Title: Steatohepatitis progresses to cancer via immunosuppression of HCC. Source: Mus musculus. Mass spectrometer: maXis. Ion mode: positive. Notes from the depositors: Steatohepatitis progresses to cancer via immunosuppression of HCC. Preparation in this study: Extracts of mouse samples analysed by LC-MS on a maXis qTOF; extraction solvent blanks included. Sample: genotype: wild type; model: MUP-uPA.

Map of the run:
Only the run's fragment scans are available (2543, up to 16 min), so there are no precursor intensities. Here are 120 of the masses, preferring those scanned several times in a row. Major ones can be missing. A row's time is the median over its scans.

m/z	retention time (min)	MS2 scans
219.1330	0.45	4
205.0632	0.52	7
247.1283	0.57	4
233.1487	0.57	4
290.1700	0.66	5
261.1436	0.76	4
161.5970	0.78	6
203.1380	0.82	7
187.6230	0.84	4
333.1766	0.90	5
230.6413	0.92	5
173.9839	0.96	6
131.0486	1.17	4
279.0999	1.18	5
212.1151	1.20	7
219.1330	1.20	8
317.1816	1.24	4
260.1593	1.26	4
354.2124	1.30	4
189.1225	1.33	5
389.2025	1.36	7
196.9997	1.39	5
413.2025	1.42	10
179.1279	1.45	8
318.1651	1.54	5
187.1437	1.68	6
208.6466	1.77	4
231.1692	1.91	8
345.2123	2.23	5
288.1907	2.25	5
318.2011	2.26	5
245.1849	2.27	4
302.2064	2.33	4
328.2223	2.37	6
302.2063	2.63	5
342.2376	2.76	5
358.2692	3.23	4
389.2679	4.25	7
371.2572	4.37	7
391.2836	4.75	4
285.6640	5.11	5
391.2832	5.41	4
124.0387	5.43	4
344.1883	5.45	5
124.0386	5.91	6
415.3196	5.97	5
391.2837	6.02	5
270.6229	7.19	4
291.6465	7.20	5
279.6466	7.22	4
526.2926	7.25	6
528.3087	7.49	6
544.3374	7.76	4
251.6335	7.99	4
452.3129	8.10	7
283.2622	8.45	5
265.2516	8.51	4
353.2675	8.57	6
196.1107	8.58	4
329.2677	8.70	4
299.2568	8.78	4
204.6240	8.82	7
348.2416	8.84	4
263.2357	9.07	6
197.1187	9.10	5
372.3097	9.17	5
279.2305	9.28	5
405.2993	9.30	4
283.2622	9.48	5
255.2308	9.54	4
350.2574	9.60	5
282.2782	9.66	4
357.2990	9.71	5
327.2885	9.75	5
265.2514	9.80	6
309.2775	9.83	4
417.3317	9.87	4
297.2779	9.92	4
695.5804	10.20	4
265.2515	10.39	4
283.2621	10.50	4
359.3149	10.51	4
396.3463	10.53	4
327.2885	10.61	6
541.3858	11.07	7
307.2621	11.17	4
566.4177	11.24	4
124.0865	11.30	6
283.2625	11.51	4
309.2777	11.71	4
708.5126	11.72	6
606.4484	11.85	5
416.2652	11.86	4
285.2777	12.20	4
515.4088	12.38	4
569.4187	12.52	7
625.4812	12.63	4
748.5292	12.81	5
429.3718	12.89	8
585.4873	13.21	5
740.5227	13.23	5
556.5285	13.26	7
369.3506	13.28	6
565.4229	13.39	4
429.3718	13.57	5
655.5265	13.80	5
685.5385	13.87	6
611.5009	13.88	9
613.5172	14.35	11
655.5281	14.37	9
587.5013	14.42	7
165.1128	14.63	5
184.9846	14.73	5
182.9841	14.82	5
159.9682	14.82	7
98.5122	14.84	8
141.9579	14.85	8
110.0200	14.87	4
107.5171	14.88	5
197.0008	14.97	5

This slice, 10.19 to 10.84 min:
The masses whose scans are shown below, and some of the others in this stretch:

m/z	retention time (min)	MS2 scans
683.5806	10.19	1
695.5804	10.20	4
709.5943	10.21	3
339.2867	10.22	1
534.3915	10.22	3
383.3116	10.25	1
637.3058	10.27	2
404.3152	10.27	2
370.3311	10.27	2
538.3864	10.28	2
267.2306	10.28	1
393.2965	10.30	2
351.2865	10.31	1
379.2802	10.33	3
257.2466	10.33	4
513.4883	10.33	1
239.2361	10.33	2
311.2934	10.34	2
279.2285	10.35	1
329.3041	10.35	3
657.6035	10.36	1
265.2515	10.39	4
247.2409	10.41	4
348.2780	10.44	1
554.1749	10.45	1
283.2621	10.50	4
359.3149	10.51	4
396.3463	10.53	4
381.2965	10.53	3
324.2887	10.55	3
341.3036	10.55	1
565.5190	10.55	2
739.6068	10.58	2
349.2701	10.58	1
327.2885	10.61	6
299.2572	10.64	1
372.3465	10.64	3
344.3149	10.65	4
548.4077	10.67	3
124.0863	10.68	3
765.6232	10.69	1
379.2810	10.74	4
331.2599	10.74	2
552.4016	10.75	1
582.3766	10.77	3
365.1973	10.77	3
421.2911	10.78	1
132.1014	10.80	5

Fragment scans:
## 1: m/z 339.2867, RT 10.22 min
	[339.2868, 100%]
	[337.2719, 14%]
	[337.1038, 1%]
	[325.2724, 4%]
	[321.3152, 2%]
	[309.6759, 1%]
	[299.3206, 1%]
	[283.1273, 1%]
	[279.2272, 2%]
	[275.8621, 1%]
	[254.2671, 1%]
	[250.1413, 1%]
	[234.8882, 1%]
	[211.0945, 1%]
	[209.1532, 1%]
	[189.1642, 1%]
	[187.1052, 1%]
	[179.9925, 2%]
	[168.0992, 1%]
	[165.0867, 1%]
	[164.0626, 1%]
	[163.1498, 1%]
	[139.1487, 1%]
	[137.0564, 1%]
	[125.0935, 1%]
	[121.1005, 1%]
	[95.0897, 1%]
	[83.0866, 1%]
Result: Ion formula probably C21H39O3+. A better scan would help confirm this.

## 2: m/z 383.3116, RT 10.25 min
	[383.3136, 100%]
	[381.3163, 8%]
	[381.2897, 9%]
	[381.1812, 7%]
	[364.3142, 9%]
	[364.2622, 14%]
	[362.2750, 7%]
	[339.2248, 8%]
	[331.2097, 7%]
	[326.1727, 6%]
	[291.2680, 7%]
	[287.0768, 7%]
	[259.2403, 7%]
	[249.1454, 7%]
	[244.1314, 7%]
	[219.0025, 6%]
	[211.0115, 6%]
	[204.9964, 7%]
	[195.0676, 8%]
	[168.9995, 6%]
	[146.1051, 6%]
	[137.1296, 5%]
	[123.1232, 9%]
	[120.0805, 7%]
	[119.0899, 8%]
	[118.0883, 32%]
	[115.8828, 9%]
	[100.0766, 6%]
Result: Low-mass fragments fit 120.0805 C8H10N+, 100.0766 C5H10NO+.

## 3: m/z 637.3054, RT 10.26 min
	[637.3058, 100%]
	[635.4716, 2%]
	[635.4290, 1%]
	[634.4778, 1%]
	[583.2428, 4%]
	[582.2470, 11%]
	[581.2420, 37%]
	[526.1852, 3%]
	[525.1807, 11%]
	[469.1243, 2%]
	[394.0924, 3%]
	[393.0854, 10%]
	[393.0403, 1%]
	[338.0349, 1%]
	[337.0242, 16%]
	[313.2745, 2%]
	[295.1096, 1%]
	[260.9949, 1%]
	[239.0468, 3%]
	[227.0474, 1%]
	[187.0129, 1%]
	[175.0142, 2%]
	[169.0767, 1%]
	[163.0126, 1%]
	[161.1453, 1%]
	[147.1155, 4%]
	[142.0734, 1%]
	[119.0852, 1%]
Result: Ion formula probably C33H51O8P2+.
Peaks: m/z 637.3058 precursor; m/z 581.2420 C29H43O8P2+; m/z 525.1807 C25H35O8P2+; m/z 393.0854 C15H23O8P2+; m/z 313.2745 C19H37O3+; m/z 175.0142 C6H8O4P+; m/z 147.1155 C11H15+

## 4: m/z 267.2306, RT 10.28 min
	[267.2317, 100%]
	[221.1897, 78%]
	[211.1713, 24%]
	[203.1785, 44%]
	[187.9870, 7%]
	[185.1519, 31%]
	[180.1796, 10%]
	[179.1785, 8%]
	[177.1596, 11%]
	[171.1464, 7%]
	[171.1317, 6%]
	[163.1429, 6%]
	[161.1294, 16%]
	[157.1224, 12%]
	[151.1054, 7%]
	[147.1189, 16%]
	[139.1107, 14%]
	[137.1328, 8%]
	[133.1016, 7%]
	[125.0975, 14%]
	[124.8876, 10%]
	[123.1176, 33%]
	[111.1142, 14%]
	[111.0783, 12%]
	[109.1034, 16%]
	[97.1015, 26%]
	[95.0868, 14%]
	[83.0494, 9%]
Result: Probably FA 15:2 ethyl ester, C17H30O2, as [M+H]+.
Peaks: m/z 267.2317 precursor; m/z 221.1897 C15H25O+; m/z 203.1785 C15H23+; m/z 185.1519 C11H21O2+; m/z 179.1785 C13H23+; m/z 157.1224 C9H17O2+; m/z 139.1107 C9H15O+; m/z 137.1328 C10H17+; m/z 133.1016 C10H13+; m/z 123.1176 C9H15+; m/z 97.1015 C7H13+; m/z 83.0494 C5H7O+

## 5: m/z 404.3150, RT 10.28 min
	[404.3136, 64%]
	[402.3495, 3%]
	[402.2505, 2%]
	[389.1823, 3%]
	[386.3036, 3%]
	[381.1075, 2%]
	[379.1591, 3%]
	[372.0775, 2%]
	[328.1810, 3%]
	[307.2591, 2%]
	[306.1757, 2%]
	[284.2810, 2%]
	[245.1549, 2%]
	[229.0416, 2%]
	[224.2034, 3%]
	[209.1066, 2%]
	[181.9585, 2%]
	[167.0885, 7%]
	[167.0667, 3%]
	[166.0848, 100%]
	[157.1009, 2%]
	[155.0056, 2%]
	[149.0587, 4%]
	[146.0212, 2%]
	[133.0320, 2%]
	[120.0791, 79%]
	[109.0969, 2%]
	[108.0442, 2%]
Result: Likely Phe-C16:0, CCCCCCCCCCCCCCCC(=O)NC(Cc1ccccc1)C(=O)O or a close isomer (C25H41NO3, [M+H]+).
Peaks: m/z 404.3136 precursor; m/z 166.0848 C9H12NO2+; m/z 120.0791 C8H10N+

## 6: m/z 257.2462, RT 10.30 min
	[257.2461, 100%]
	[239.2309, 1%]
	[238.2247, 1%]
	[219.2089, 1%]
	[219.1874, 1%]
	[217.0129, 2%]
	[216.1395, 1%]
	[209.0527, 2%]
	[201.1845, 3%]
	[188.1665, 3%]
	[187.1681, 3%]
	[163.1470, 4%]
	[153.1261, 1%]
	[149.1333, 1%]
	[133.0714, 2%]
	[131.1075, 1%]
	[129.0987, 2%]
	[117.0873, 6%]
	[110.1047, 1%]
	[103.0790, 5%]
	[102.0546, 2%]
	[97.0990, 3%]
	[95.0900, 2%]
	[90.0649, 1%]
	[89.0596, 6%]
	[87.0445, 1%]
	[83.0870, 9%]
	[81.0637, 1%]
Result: Composition C16H33O2+; not identified further. May be an in-source fragment.

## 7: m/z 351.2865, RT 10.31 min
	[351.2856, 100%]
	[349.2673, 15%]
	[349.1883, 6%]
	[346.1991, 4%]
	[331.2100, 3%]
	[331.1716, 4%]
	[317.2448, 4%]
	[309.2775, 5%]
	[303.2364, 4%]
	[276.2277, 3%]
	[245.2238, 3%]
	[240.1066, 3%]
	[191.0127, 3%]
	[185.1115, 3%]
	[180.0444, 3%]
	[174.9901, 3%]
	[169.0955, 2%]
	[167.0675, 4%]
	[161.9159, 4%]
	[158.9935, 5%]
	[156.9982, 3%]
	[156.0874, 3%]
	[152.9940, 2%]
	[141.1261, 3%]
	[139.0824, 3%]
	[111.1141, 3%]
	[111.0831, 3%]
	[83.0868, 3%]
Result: Composition C20H40NaO3+; not identified further. Another ion of the same compound would help confirm this.

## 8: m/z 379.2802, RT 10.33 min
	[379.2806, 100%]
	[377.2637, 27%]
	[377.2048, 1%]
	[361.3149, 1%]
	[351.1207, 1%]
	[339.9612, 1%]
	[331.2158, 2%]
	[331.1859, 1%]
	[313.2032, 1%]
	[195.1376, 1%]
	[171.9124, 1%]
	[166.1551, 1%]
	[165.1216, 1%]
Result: Ion formula probably C21H40NaO4+. Another ion of the same compound would help confirm this.

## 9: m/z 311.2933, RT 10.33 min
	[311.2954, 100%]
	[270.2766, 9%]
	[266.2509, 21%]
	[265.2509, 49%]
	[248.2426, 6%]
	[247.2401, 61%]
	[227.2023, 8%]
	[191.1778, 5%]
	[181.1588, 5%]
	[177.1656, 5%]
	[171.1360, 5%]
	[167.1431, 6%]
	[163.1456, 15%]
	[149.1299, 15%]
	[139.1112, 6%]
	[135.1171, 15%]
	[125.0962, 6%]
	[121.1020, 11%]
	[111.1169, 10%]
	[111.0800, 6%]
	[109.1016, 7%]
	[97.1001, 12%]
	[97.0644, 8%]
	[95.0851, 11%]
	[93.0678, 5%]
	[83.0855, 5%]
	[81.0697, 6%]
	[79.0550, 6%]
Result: Tentatively the lipid FA 18:1 ethyl ester (C20H38O2, [M+H]+).
Peaks: m/z 311.2954 precursor; m/z 265.2509 C18H33O+; m/z 247.2401 C18H31+; m/z 181.1588 C12H21O+; m/z 171.1360 C10H19O2+; m/z 167.1431 C11H19O+; m/z 139.1112 C9H15O+; m/z 135.1171 C10H15+; m/z 125.0962 C8H13O+; m/z 121.1020 C9H13+; m/z 111.1169 C8H15+; m/z 111.0800 C7H11O+; m/z 109.1016 C8H13+; m/z 97.1001 C7H13+; m/z 97.0644 C6H9O+; m/z 95.0851 C7H11+; m/z 83.0855 C6H11+; m/z 81.0697 C6H9+; m/z 79.0550 C6H7+

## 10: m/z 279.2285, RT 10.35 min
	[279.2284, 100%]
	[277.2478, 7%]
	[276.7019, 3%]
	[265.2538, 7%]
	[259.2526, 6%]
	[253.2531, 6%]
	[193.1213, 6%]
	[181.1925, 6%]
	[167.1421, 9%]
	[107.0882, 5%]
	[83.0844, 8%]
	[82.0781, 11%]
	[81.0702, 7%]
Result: Ion formula probably C18H31O2+. A better scan would help confirm this.
Peaks: m/z 279.2284 precursor; m/z 193.1213 C12H17O2+; m/z 167.1421 C11H19O+; m/z 83.0844 C6H11+; m/z 81.0702 C6H9+

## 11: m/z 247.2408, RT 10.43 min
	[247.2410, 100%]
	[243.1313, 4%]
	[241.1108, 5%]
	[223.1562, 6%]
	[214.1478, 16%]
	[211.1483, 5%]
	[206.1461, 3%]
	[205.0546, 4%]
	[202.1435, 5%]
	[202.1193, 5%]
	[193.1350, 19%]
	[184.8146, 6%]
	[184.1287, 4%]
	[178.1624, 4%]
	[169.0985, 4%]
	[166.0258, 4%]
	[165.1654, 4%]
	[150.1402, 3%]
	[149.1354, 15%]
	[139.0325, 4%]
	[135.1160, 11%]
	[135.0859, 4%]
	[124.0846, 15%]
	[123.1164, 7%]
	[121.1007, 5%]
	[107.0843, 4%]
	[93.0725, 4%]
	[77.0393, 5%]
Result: Ion formula probably C18H31+. A better scan would help confirm this.

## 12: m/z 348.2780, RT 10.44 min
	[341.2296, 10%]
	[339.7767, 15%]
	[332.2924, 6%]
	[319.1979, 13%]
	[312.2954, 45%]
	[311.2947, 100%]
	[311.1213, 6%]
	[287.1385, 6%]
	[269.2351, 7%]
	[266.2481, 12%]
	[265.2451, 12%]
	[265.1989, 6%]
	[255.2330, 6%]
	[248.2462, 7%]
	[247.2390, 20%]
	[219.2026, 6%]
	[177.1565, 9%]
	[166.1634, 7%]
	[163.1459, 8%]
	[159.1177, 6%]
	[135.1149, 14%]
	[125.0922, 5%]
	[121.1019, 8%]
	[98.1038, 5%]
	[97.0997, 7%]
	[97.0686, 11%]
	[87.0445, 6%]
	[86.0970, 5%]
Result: Low-mass fragments fit 121.1019 C9H13+, 97.0997 C7H13+, 87.0445 C4H7O2+, 86.0970 C5H12N+.

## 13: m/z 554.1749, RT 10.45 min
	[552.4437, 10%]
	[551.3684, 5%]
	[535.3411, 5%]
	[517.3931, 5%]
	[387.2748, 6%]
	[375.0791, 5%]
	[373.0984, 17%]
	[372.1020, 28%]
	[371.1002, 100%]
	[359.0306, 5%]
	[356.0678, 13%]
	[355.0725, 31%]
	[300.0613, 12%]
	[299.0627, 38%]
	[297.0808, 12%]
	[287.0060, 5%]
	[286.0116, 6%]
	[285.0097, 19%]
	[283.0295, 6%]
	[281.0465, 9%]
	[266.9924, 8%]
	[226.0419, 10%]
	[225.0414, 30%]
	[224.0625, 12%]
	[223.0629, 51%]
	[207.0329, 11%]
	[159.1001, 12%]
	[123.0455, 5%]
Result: Reads as siloxane background ion.

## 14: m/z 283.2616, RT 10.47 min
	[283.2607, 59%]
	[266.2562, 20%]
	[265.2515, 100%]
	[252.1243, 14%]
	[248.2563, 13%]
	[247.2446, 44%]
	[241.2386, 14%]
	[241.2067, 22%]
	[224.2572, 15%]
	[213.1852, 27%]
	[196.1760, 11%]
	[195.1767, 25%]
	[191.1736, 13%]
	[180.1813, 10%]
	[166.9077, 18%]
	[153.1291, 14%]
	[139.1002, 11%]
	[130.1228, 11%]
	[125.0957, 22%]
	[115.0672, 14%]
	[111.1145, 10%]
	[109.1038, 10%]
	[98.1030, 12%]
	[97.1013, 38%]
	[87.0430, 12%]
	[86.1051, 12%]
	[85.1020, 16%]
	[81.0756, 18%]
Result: Composition C18H35O2+; not identified further.

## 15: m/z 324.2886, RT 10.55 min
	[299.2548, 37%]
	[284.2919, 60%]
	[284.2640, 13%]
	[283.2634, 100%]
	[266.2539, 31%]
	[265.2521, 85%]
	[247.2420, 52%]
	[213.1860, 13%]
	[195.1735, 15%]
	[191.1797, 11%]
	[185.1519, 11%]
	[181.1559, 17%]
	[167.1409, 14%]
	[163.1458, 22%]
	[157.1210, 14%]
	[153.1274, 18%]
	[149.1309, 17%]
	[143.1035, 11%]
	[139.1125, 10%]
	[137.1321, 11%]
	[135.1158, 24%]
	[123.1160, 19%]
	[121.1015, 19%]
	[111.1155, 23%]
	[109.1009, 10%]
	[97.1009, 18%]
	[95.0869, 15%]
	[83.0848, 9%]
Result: Ion formula probably C20H38NO2+. A better scan would help confirm this.
Peaks: m/z 283.2634 C18H35O2+; m/z 265.2521 C18H33O+; m/z 247.2420 C18H31+; m/z 213.1860 C13H25O2+; m/z 195.1735 C13H23O+; m/z 191.1797 C14H23+; m/z 185.1519 C11H21O2+; m/z 167.1409 C11H19O+; m/z 157.1210 C9H17O2+; m/z 153.1274 C10H17O+; m/z 149.1309 C11H17+; m/z 139.1125 C9H15O+; m/z 137.1321 C10H17+; m/z 135.1158 C10H15+; m/z 123.1160 C9H15+; m/z 121.1015 C9H13+; m/z 111.1155 C8H15+; m/z 109.1009 C8H13+; m/z 97.1009 C7H13+; m/z 83.0848 C6H11+

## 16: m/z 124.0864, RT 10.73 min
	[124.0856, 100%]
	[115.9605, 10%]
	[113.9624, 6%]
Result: Composition C6H10N3+; not identified further. A better scan would help confirm this.

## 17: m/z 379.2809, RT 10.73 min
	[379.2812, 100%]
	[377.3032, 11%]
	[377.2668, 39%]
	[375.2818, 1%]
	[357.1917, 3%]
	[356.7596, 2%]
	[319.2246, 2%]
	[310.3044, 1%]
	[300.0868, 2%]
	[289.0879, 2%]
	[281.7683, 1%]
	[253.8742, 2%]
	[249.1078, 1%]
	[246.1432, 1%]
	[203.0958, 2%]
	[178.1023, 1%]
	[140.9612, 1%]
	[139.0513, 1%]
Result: Ion formula probably C21H40NaO4+. Another ion of the same compound would help confirm this.

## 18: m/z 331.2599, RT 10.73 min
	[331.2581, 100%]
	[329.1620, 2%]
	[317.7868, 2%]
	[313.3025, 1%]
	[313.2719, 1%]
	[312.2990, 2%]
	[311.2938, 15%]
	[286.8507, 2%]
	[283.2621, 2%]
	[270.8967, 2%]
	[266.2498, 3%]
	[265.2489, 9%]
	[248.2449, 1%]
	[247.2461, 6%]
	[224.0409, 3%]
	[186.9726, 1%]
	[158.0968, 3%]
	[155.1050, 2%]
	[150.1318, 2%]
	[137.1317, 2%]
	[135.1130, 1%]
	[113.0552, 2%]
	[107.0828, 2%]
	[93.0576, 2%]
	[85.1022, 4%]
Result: Ion formula probably C20H36NaO2+. Another ion of the same compound would help confirm this.

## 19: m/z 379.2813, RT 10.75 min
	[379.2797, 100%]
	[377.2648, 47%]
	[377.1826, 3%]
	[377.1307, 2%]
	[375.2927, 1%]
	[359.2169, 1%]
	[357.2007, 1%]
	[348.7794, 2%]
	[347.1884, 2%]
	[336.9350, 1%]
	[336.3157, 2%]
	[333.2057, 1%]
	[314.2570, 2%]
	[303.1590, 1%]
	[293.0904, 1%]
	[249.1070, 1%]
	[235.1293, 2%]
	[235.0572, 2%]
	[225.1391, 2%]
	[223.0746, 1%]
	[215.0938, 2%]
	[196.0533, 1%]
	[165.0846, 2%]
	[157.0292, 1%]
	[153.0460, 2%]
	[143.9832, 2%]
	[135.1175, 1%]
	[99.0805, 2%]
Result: Ion formula probably C21H40NaO4+. Another ion of the same compound would help confirm this.

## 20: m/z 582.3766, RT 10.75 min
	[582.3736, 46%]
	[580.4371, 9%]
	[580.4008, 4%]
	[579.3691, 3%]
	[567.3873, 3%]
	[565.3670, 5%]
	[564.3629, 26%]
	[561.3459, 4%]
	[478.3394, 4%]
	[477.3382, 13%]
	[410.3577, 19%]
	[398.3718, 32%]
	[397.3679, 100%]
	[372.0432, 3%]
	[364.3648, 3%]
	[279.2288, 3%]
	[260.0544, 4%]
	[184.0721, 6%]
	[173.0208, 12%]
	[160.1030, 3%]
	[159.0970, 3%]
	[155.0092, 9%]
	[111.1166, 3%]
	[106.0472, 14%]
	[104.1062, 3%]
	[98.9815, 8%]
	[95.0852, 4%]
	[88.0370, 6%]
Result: Tentatively the lipid LPS 22:0 (C28H56NO9P, [M+H]+).
Peaks: m/z 582.3736 precursor; m/z 564.3629 C28H55NO8P+; m/z 410.3577 C25H48NO3+; m/z 397.3679 C25H49O3+; m/z 184.0721 C5H15NO4P+; m/z 173.0208 C3H10O6P+; m/z 155.0092 C3H8O5P+; m/z 95.0852 C7H11+

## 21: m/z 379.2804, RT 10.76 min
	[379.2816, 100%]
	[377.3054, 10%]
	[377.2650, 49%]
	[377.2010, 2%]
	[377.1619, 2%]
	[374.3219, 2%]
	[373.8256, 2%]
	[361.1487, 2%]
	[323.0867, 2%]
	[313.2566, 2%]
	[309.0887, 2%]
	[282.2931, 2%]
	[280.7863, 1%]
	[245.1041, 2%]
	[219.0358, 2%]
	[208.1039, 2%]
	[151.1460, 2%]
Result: Ion formula probably C21H40NaO4+. Another ion of the same compound would help confirm this.

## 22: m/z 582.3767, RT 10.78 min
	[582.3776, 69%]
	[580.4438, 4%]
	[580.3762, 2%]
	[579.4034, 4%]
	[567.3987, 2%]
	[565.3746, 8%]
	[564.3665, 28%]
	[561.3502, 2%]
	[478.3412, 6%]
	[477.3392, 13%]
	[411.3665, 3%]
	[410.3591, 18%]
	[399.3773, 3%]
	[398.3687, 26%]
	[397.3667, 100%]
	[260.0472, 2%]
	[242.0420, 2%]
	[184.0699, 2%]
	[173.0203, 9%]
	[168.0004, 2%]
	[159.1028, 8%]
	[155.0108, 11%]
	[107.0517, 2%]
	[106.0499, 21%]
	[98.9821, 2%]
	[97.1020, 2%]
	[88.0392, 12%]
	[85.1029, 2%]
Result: Tentatively the lipid LPS 22:0 (C28H56NO9P, [M+H]+).
Peaks: m/z 582.3776 precursor; m/z 564.3665 C28H55NO8P+; m/z 410.3591 C25H48NO3+; m/z 397.3667 C25H49O3+; m/z 173.0203 C3H10O6P+; m/z 106.0499 C3H8NO3+; m/z 88.0392 C3H6NO2+

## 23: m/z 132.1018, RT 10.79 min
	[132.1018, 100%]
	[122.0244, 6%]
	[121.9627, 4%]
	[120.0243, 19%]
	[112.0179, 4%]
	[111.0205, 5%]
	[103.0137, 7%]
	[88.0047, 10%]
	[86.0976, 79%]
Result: Ion formula probably C6H14NO2+. A better scan would help confirm this.

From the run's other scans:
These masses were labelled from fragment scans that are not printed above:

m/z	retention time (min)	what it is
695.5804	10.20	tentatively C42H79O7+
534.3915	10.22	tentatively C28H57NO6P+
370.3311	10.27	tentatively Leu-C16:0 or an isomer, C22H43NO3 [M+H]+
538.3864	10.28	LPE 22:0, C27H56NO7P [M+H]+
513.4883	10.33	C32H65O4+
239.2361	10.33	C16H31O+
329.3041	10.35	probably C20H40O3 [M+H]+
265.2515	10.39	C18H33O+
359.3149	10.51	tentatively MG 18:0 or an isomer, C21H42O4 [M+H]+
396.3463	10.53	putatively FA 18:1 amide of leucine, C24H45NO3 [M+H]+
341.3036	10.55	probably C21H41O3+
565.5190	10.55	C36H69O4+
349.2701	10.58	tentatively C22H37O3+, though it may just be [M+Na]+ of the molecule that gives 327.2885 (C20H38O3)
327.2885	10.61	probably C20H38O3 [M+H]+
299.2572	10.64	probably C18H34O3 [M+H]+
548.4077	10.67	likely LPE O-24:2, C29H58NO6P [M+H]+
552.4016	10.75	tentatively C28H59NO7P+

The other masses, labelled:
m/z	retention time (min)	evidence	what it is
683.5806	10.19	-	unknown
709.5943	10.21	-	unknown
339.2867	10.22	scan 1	tentatively C21H39O3+
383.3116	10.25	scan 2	unknown
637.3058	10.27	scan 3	tentatively C33H51O8P2+
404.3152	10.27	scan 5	likely Phe-C16:0 or an isomer, C25H41NO3 [M+H]+
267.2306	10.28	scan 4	likely FA 15:2 ethyl ester, C17H30O2 [M+H]+
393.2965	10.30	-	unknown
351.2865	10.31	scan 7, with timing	probably [M+Na]+ of the molecule that gives 329.3041 (C20H40O3)
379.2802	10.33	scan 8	tentatively C21H40NaO4+
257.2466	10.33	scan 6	probably C16H33O2+
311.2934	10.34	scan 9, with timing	tentatively FA 18:1 ethyl ester, C20H38O2 [M+H]+, though it may just be [M+H-H2O]+ of the molecule that gives 329.3041 (C20H40O3)
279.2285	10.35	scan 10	tentatively C18H31O2+
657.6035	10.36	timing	probably [2M+H]+ of the molecule that gives 329.3041 (C20H40O3)
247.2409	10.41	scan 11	tentatively C18H31+
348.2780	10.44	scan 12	unknown
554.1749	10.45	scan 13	probably a siloxane background ion
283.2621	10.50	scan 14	probably C18H35O2+
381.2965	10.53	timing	probably [M+Na]+ of the molecule that gives 359.3149 (tentatively MG 18:0 or an isomer)
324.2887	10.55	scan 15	tentatively C20H38NO2+
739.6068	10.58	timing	probably [2M+Na]+ of the molecule that gives 359.3149 (tentatively MG 18:0 or an isomer)
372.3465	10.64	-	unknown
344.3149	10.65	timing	probably [M+NH4]+ of the molecule that gives 327.2885 (C20H38O3)
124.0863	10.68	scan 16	probably C6H10N3+
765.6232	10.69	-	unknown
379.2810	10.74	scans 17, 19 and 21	tentatively C21H40NaO4+
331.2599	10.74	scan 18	tentatively C20H36NaO2+
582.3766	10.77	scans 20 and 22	tentatively LPS 22:0, C28H56NO9P [M+H]+
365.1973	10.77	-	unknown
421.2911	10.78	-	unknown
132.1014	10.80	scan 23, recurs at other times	tentatively C6H14NO2+ (perhaps background, or a peak's tail)

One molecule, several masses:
- At 10.35 min, 3 masses probably come from one molecule, C20H40O3: 329.3041 [M+H]+, 351.2865 [M+Na]+ and 657.6035 [2M+H]+.
- At 10.51 min, 3 masses probably come from one molecule, tentatively MG 18:0 or an isomer (C21H42O4): 359.3149 [M+H]+, 381.2965 [M+Na]+ and 739.6068 [2M+Na]+.
- At 10.61 min, 2 masses probably come from one molecule, C20H38O3: 327.2885 [M+H]+ and 344.3149 [M+NH4]+.